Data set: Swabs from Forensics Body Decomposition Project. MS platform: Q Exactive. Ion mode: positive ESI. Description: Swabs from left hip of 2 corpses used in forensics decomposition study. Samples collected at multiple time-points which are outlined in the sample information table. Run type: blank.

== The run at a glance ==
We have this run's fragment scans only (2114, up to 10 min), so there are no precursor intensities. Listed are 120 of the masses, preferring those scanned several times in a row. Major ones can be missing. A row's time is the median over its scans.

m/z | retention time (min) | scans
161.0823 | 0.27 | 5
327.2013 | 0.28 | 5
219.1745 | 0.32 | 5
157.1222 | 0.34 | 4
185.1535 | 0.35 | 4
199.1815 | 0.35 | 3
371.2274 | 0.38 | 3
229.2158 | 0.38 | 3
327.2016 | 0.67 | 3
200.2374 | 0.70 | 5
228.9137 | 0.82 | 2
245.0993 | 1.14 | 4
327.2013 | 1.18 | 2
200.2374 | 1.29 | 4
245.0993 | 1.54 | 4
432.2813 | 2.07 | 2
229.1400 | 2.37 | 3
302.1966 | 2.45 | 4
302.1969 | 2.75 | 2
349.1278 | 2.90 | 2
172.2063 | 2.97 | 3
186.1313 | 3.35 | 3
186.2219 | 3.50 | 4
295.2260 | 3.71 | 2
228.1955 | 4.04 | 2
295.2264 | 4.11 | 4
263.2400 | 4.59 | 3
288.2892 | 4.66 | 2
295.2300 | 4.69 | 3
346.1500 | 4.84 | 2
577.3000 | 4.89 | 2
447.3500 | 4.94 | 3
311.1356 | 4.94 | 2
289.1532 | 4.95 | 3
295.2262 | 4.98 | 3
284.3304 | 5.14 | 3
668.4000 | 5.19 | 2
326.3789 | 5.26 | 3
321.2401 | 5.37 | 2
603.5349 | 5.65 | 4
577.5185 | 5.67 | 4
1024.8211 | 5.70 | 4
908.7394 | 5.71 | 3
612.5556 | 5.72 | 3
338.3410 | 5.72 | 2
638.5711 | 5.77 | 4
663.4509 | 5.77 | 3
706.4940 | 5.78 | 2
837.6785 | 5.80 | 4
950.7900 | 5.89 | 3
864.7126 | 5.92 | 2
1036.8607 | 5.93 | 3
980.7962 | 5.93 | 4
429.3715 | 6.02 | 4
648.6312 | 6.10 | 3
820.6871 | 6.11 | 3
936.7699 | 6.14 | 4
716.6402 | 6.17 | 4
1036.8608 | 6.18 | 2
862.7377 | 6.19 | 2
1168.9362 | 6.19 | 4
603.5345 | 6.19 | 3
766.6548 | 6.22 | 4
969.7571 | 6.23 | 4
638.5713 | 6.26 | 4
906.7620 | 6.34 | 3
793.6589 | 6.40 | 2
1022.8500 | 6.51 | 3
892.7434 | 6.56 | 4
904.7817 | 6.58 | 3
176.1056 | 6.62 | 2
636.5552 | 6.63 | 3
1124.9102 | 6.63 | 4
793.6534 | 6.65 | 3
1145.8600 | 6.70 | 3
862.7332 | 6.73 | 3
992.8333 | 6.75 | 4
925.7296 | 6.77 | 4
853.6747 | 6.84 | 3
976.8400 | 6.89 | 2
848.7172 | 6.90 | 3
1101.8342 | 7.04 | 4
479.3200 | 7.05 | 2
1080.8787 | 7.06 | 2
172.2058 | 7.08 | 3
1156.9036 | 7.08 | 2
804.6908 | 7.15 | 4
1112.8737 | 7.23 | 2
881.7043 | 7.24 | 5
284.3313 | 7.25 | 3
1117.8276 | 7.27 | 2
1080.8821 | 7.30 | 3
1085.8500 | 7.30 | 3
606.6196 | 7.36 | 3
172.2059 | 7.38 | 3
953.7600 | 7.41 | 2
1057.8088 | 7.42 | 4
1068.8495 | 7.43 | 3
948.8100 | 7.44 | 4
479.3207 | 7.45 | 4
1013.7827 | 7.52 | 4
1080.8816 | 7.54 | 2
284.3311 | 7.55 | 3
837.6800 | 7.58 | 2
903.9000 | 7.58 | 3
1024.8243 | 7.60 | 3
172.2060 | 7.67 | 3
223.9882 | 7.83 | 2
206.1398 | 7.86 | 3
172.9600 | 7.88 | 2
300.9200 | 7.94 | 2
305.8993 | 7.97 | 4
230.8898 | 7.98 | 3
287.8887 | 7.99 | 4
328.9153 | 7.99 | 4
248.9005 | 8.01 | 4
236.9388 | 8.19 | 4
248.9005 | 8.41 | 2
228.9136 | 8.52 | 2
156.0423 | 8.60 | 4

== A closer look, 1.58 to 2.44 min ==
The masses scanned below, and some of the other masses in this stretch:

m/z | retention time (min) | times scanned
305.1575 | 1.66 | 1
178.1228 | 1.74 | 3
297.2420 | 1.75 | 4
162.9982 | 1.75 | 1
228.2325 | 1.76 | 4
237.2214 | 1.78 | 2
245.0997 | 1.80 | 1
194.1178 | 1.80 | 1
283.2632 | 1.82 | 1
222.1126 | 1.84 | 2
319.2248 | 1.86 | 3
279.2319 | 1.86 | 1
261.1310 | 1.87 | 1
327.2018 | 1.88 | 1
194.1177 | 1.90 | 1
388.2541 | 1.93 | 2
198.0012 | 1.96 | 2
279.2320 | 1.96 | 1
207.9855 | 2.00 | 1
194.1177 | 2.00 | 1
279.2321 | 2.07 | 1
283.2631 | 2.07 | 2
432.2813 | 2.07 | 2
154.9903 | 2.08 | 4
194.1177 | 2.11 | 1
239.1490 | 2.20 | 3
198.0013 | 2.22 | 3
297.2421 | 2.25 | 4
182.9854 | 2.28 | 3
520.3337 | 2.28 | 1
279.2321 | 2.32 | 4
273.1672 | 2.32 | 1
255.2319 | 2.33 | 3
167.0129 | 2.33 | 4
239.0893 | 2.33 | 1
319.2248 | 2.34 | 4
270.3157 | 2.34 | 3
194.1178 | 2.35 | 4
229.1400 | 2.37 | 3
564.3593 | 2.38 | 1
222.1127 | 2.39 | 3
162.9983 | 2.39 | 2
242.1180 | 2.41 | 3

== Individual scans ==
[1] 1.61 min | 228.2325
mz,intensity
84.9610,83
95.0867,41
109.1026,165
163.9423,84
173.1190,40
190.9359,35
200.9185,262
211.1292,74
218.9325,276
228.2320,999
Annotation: Best ion formula, uncertain: C14H30NO+. This spectrum alone may not be enough to confirm it.

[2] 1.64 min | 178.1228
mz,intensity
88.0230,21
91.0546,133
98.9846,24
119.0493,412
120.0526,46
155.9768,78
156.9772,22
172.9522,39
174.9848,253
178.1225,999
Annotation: Ion formula C11H16NO+; adduct and structure open. Confidence 1.00.
Peaks: m/z 91.0546 C7H7+; m/z 119.0493 C8H7O+; m/z 178.1225 precursor

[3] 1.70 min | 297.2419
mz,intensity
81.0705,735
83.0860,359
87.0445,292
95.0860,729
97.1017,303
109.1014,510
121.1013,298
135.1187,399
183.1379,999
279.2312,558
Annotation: Ion formula C18H33O3+; adduct and structure open. Confidence 1.00.
Peaks: m/z 81.0705 C6H9+; m/z 83.0860 C6H11+; m/z 87.0445 C4H7O2+; m/z 95.0860 C7H11+; m/z 97.1017 C7H13+; m/z 109.1014 C8H13+; m/z 121.1013 C9H13+; m/z 183.1379 C11H19O2+; m/z 279.2312 C18H31O2+

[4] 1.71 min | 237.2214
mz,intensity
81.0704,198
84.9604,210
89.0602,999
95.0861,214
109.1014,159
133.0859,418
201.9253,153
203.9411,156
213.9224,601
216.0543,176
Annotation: Best ion formula, uncertain: C16H29O+. Some main peaks are unassigned, so the spectrum may be mixed.

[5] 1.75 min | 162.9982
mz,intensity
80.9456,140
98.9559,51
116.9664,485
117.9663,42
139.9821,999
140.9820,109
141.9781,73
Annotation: Reads as inorganic or metal-containing ion. Confidence 0.80.

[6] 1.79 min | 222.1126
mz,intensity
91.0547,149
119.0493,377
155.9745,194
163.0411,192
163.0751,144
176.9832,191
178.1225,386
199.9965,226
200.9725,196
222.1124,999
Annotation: C12H16NO3+; most likely C12H15NO3 as [M+H]+. No structure assigned. Confidence 0.92.
Peaks: m/z 91.0547 C7H7+; m/z 119.0493 C8H7O+; m/z 163.0751 C10H11O2+; m/z 178.1225 C11H16NO+; m/z 222.1124 precursor

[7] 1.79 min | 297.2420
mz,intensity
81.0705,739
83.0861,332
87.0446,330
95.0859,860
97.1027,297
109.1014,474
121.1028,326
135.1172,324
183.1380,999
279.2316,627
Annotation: Ion formula C18H33O3+; adduct and structure open. Confidence 1.00.
Peaks: m/z 81.0705 C6H9+; m/z 83.0861 C6H11+; m/z 87.0446 C4H7O2+; m/z 95.0859 C7H11+; m/z 97.1027 C7H13+; m/z 109.1014 C8H13+; m/z 121.1028 C9H13+; m/z 135.1172 C10H15+; m/z 183.1380 C11H19O2+; m/z 279.2316 C18H31O2+

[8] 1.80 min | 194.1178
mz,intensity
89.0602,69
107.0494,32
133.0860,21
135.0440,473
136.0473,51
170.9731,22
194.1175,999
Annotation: Ion formula C11H16NO2+; adduct and structure open. Confidence 0.99.
Peaks: m/z 107.0494 C7H7O+; m/z 135.0440 C8H7O2+; m/z 194.1175 precursor

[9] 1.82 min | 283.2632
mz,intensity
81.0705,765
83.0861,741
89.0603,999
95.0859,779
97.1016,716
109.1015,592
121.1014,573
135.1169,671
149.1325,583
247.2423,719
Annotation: Ion formula C18H35O2+; adduct and structure open. Confidence 1.00.
Peaks: m/z 81.0705 C6H9+; m/z 83.0861 C6H11+; m/z 95.0859 C7H11+; m/z 97.1016 C7H13+; m/z 109.1015 C8H13+; m/z 121.1014 C9H13+; m/z 135.1169 C10H15+; m/z 149.1325 C11H17+; m/z 247.2423 C18H31+

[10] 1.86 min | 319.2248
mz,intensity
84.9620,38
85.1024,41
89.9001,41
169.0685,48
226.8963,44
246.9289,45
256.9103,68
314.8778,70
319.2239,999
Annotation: Ion formula C18H32NaO3+; adduct and structure open. Another ion of the same compound would help confirm this.

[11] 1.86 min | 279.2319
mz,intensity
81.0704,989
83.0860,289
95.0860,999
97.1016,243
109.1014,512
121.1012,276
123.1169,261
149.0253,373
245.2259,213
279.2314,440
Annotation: Ion formula C18H31O2+; adduct and structure open. Confidence 1.00.
Peaks: m/z 81.0704 C6H9+; m/z 83.0860 C6H11+; m/z 95.0860 C7H11+; m/z 97.1016 C7H13+; m/z 109.1014 C8H13+; m/z 121.1012 C9H13+; m/z 123.1169 C9H15+; m/z 279.2314 precursor

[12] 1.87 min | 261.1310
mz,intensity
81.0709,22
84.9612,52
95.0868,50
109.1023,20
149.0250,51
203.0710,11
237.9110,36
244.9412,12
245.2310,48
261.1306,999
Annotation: Ion formula C10H22NaO6+; adduct and structure open. Another ion of the same compound would help confirm this.

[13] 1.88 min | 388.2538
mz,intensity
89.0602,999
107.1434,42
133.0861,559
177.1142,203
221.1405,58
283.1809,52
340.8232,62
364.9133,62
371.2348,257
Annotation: Ion formula C16H38NO9+; adduct and structure open. Confidence 0.99. Likely class: Organooxygen compounds.
Peaks: m/z 89.0602 C4H9O2+; m/z 133.0861 C6H13O3+

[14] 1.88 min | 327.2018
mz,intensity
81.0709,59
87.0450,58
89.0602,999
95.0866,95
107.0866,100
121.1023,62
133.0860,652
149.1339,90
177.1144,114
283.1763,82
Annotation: [M+H]+ of C14H30O8; best candidate, uncertain: heptaethylene glycol, OCCOCCOCCOCCOCCOCCOCCO. Confidence 0.64. Likely class: Organooxygen compounds.
Structure candidates for C14H30O8 [M+H]+, most likely first: heptaethylene glycol, OCCOCCOCCOCCOCCOCCOCCO 0.64; something else 0.36
Peaks: m/z 81.0709 C6H9+; m/z 87.0450 C4H7O2+; m/z 89.0602 C4H9O2+; m/z 95.0866 C7H11+; m/z 107.0866 C8H11+; m/z 121.1023 C9H13+; m/z 133.0860 C6H13O3+; m/z 149.1339 C11H17+; m/z 283.1763 C12H27O7+

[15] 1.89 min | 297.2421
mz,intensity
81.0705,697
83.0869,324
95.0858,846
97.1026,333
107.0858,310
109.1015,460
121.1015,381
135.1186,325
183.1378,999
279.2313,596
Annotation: Ion formula C18H33O3+; adduct and structure open. Confidence 1.00.
Peaks: m/z 81.0705 C6H9+; m/z 83.0869 C6H11+; m/z 95.0858 C7H11+; m/z 97.1026 C7H13+; m/z 107.0858 C8H11+; m/z 109.1015 C8H13+; m/z 121.1015 C9H13+; m/z 183.1378 C11H19O2+; m/z 279.2313 C18H31O2+

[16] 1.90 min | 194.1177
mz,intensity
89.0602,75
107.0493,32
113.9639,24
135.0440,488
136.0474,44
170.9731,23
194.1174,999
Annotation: Ion formula C11H16NO2+; adduct and structure open. Confidence 0.99.
Peaks: m/z 107.0493 C7H7O+; m/z 135.0440 C8H7O2+; m/z 194.1174 precursor

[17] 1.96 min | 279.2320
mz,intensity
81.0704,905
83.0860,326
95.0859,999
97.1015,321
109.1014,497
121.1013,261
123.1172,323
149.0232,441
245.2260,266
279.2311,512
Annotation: Ion formula C18H31O2+; adduct and structure open. Confidence 1.00.
Peaks: m/z 81.0704 C6H9+; m/z 83.0860 C6H11+; m/z 95.0859 C7H11+; m/z 97.1015 C7H13+; m/z 109.1014 C8H13+; m/z 121.1013 C9H13+; m/z 123.1172 C9H15+; m/z 279.2311 precursor

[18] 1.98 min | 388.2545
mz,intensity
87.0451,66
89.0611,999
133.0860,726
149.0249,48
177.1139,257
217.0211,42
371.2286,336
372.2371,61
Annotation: Best structure, with high confidence: Octaethylene glycol, OCCOCCOCCOCCOCCOCCOCCOCCO (C16H34O9, [M+NH4]+). Confidence 0.91. Likely class: Organooxygen compounds.
Structure candidates for C16H34O9 [M+NH4]+, most likely first: Octaethylene glycol, OCCOCCOCCOCCOCCOCCOCCOCCO 0.91; something else 0.09
Peaks: m/z 87.0451 C4H7O2+; m/z 89.0611 C4H9O2+; m/z 133.0860 C6H13O3+; m/z 149.0249 C8H5O3+; m/z 177.1139 C8H17O4+; m/z 371.2286 C16H35O9+

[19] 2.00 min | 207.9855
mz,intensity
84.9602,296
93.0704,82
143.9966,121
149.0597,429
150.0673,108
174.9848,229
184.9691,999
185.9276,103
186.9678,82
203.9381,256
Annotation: Reads as inorganic or metal-containing ion. Confidence 0.80.

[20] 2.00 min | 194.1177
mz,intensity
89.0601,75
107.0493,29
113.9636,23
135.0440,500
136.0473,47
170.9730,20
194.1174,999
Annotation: Ion formula C11H16NO2+; adduct and structure open. Confidence 0.99.
Peaks: m/z 107.0493 C7H7O+; m/z 135.0440 C8H7O2+; m/z 194.1174 precursor

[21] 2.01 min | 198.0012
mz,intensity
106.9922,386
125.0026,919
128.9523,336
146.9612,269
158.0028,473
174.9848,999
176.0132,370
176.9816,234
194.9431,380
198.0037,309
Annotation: Reads as calcium adduct ion (CaC7H10O2S+). A better scan would help confirm this. Confidence 0.63.

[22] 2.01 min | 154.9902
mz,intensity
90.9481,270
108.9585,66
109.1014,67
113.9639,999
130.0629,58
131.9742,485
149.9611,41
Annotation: Reads as iron adduct ion (FeC4H7N2O+). Confidence 0.92.

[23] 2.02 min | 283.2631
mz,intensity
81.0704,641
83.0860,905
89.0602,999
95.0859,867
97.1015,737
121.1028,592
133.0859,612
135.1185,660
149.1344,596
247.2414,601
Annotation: Ion formula C18H35O2+; adduct and structure open. Confidence 1.00.
Peaks: m/z 81.0704 C6H9+; m/z 83.0860 C6H11+; m/z 95.0859 C7H11+; m/z 97.1015 C7H13+; m/z 121.1028 C9H13+; m/z 135.1185 C10H15+; m/z 247.2414 C18H31+

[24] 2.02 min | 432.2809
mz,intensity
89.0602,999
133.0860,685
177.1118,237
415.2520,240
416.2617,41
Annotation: [M+NH4]+ of C18H38O10, probably Nonaethylene glycol, OCCOCCOCCOCCOCCOCCOCCOCCOCCO. Confidence 0.87. Likely class: Organooxygen compounds.
Structure candidates for C18H38O10 [M+NH4]+, most likely first: Nonaethylene glycol, OCCOCCOCCOCCOCCOCCOCCOCCOCCO 0.87; something else 0.13
Peaks: m/z 89.0602 C4H9O2+; m/z 133.0860 C6H13O3+; m/z 177.1118 C8H17O4+; m/z 415.2520 C18H39O10+

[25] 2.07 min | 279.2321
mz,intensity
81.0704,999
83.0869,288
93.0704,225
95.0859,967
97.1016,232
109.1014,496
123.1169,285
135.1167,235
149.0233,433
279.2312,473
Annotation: Ion formula C18H31O2+; adduct and structure open. Confidence 1.00.
Peaks: m/z 81.0704 C6H9+; m/z 83.0869 C6H11+; m/z 93.0704 C7H9+; m/z 95.0859 C7H11+; m/z 97.1016 C7H13+; m/z 109.1014 C8H13+; m/z 123.1169 C9H15+; m/z 135.1167 C10H15+; m/z 279.2312 precursor

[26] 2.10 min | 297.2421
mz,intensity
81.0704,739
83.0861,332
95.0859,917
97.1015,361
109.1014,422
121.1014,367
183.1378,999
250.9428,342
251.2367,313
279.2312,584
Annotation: Ion formula C18H33O3+; adduct and structure open. Confidence 1.00.
Peaks: m/z 81.0704 C6H9+; m/z 83.0861 C6H11+; m/z 95.0859 C7H11+; m/z 97.1015 C7H13+; m/z 109.1014 C8H13+; m/z 121.1014 C9H13+; m/z 183.1378 C11H19O2+; m/z 251.2367 C17H31O+; m/z 279.2312 C18H31O2+

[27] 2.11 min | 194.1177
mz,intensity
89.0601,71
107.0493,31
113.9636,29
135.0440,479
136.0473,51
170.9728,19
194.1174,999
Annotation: Ion formula C11H16NO2+; adduct and structure open. Confidence 0.99.
Peaks: m/z 107.0493 C7H7O+; m/z 135.0440 C8H7O2+; m/z 194.1174 precursor

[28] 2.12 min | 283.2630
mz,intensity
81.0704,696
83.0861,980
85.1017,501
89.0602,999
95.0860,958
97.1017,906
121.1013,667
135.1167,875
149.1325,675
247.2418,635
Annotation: Ion formula C18H35O2+; adduct and structure open. Confidence 1.00.
Peaks: m/z 81.0704 C6H9+; m/z 83.0861 C6H11+; m/z 85.1017 C6H13+; m/z 95.0860 C7H11+; m/z 97.1017 C7H13+; m/z 121.1013 C9H13+; m/z 135.1167 C10H15+; m/z 149.1325 C11H17+; m/z 247.2418 C18H31+

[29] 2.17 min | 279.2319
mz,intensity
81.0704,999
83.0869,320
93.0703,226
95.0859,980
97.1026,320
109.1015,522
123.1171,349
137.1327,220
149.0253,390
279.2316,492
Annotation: Ion formula C18H31O2+; adduct and structure open. Confidence 1.00.
Peaks: m/z 81.0704 C6H9+; m/z 83.0869 C6H11+; m/z 93.0703 C7H9+; m/z 95.0859 C7H11+; m/z 97.1026 C7H13+; m/z 109.1015 C8H13+; m/z 123.1171 C9H15+; m/z 137.1327 C10H17+; m/z 279.2316 precursor

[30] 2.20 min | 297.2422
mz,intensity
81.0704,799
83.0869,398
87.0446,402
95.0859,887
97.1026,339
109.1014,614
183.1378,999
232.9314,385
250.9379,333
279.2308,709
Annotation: Ion formula C18H33O3+; adduct and structure open. Confidence 1.00.
Peaks: m/z 81.0704 C6H9+; m/z 83.0869 C6H11+; m/z 87.0446 C4H7O2+; m/z 95.0859 C7H11+; m/z 97.1026 C7H13+; m/z 109.1014 C8H13+; m/z 183.1378 C11H19O2+; m/z 279.2308 C18H31O2+

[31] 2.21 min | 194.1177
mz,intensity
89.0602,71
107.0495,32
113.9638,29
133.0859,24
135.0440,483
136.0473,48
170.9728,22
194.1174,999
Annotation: Ion formula C11H16NO2+; adduct and structure open. Confidence 0.99.
Peaks: m/z 107.0495 C7H7O+; m/z 135.0440 C8H7O2+; m/z 194.1174 precursor

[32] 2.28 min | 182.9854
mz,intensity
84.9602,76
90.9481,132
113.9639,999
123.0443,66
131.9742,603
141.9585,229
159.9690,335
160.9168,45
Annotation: Reads as inorganic or metal-containing ion. Confidence 0.80.

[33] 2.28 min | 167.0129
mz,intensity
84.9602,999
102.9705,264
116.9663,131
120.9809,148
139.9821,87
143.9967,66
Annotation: Reads as inorganic or metal-containing ion. Confidence 0.80.

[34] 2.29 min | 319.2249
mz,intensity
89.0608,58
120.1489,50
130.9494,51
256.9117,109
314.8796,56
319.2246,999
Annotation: Ion formula C18H32NaO3+; adduct and structure open. Another ion of the same compound would help confirm this.

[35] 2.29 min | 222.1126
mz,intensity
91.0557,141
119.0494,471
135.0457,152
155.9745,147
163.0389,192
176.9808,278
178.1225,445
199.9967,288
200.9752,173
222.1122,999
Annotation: Best ion formula, uncertain: C12H16NO3+.

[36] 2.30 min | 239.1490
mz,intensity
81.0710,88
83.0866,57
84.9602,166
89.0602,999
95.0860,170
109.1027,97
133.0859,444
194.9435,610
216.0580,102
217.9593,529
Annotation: [M+H]+ of C10H22O6; probably pentaethylene glycol, OCCOCCOCCOCCOCCO or a near isomer. Confidence 0.79. Likely class: Organooxygen compounds.
Structure candidates for C10H22O6 [M+H]+, most likely first: pentaethylene glycol, OCCOCCOCCOCCOCCO 0.37; something else 0.63
Peaks: m/z 81.0710 C6H9+; m/z 83.0866 C6H11+; m/z 89.0602 C4H9O2+; m/z 95.0860 C7H11+; m/z 109.1027 C8H13+; m/z 133.0859 C6H13O3+

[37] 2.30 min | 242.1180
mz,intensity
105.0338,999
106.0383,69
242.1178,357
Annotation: Candidate ion formulas, none certain: C15H16NO2+, score 0.82. If right, neutral C15H15NO2, [M+H]+.

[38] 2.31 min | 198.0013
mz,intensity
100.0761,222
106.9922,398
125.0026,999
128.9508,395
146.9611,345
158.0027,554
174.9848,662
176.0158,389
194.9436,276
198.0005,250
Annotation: Reads as calcium adduct ion (CaC7H10O2S+). A better scan would help confirm this. Confidence 0.68.

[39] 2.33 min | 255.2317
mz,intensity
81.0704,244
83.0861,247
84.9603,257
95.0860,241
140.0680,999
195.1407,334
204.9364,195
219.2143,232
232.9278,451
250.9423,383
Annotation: Ion formula C16H31O2+; adduct and structure open. Some main peaks are unassigned, so the spectrum may be mixed.

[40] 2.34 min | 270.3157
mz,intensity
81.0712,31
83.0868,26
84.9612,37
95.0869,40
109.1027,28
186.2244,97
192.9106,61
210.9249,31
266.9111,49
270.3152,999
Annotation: Best ion formula, uncertain: C18H40N+.

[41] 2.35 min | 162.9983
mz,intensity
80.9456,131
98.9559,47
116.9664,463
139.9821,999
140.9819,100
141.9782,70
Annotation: Reads as inorganic or metal-containing ion. Confidence 0.80.

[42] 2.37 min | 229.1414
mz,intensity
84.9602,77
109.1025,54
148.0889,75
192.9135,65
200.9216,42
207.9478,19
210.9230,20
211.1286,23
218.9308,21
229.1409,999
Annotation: Unassigned.

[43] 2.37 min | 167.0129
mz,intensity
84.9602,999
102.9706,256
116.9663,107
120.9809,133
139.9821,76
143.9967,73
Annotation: Reads as inorganic or metal-containing ion. Confidence 0.80.

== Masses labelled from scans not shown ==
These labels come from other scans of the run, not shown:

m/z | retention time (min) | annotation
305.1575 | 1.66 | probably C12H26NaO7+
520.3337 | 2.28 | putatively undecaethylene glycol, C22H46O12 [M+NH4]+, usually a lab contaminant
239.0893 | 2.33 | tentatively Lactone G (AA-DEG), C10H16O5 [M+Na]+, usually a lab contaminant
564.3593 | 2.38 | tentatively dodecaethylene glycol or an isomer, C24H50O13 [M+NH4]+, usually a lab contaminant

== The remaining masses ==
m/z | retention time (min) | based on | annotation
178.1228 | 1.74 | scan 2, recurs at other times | C11H16NO+ (perhaps background, or a peak's tail)
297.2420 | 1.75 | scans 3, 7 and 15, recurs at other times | C18H33O3+ (perhaps background, or a peak's tail)
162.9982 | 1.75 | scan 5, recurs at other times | probably an inorganic or metal-containing ion (perhaps background, or a peak's tail)
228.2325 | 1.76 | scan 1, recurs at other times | tentatively C14H30NO+ (perhaps background, or a peak's tail)
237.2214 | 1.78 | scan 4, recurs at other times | tentatively C16H29O+ (the spectrum may be mixed) (perhaps background, or a peak's tail)
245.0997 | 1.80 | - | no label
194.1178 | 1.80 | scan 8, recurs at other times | C11H16NO2+ (perhaps background, or a peak's tail)
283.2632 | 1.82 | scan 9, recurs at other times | C18H35O2+ (perhaps background, or a peak's tail)
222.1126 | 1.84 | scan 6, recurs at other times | probably C12H15NO3 [M+H]+ (perhaps background, or a peak's tail)
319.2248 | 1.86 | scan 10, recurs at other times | probably C18H32NaO3+ (perhaps background, or a peak's tail)
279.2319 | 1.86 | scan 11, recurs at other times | C18H31O2+ (perhaps background, or a peak's tail)
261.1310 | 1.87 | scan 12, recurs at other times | probably C10H22NaO6+ (perhaps background, or a peak's tail)
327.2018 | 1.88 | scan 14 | tentatively heptaethylene glycol, C14H30O8 [M+H]+, usually a lab contaminant
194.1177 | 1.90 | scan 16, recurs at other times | C11H16NO2+ (perhaps background, or a peak's tail)
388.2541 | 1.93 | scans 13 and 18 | Octaethylene glycol, C16H34O9 [M+NH4]+, usually a lab contaminant
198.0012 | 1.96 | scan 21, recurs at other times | probably a calcium adduct ion (perhaps background, or a peak's tail)
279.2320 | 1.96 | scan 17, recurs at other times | C18H31O2+ (perhaps background, or a peak's tail)
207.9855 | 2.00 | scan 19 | probably an inorganic or metal-containing ion
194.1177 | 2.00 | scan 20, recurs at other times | C11H16NO2+ (perhaps background, or a peak's tail)
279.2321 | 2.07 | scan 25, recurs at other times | C18H31O2+ (perhaps background, or a peak's tail)
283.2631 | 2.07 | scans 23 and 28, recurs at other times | C18H35O2+ (perhaps background, or a peak's tail)
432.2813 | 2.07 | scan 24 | likely Nonaethylene glycol, C18H38O10 [M+NH4]+, usually a lab contaminant
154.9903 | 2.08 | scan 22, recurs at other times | probably an iron adduct ion (perhaps background, or a peak's tail)
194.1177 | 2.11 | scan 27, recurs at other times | C11H16NO2+ (perhaps background, or a peak's tail)
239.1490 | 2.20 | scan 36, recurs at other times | likely pentaethylene glycol or an isomer, C10H22O6 [M+H]+, usually a lab contaminant (perhaps background, or a peak's tail)
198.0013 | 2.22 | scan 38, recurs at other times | probably a calcium adduct ion (perhaps background, or a peak's tail)
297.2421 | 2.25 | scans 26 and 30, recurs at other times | C18H33O3+ (perhaps background, or a peak's tail)
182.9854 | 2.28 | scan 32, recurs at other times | probably an inorganic or metal-containing ion (perhaps background, or a peak's tail)
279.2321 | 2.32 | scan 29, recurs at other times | C18H31O2+ (perhaps background, or a peak's tail)
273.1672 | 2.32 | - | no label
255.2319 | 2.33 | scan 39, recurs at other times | probably C16H31O2+ (the spectrum may be mixed) (perhaps background, or a peak's tail)
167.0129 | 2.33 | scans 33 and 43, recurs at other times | probably an inorganic or metal-containing ion (perhaps background, or a peak's tail)
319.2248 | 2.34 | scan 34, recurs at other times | probably C18H32NaO3+ (perhaps background, or a peak's tail)
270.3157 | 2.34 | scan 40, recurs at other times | tentatively C18H40N+ (perhaps background, or a peak's tail)
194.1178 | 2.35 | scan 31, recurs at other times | C11H16NO2+ (perhaps background, or a peak's tail)
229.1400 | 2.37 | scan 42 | no label
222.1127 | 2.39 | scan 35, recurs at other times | tentatively C12H16NO3+ (perhaps background, or a peak's tail)
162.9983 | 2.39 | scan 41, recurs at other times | probably an inorganic or metal-containing ion (perhaps background, or a peak's tail)
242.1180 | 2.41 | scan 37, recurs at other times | no label (perhaps background, or a peak's tail)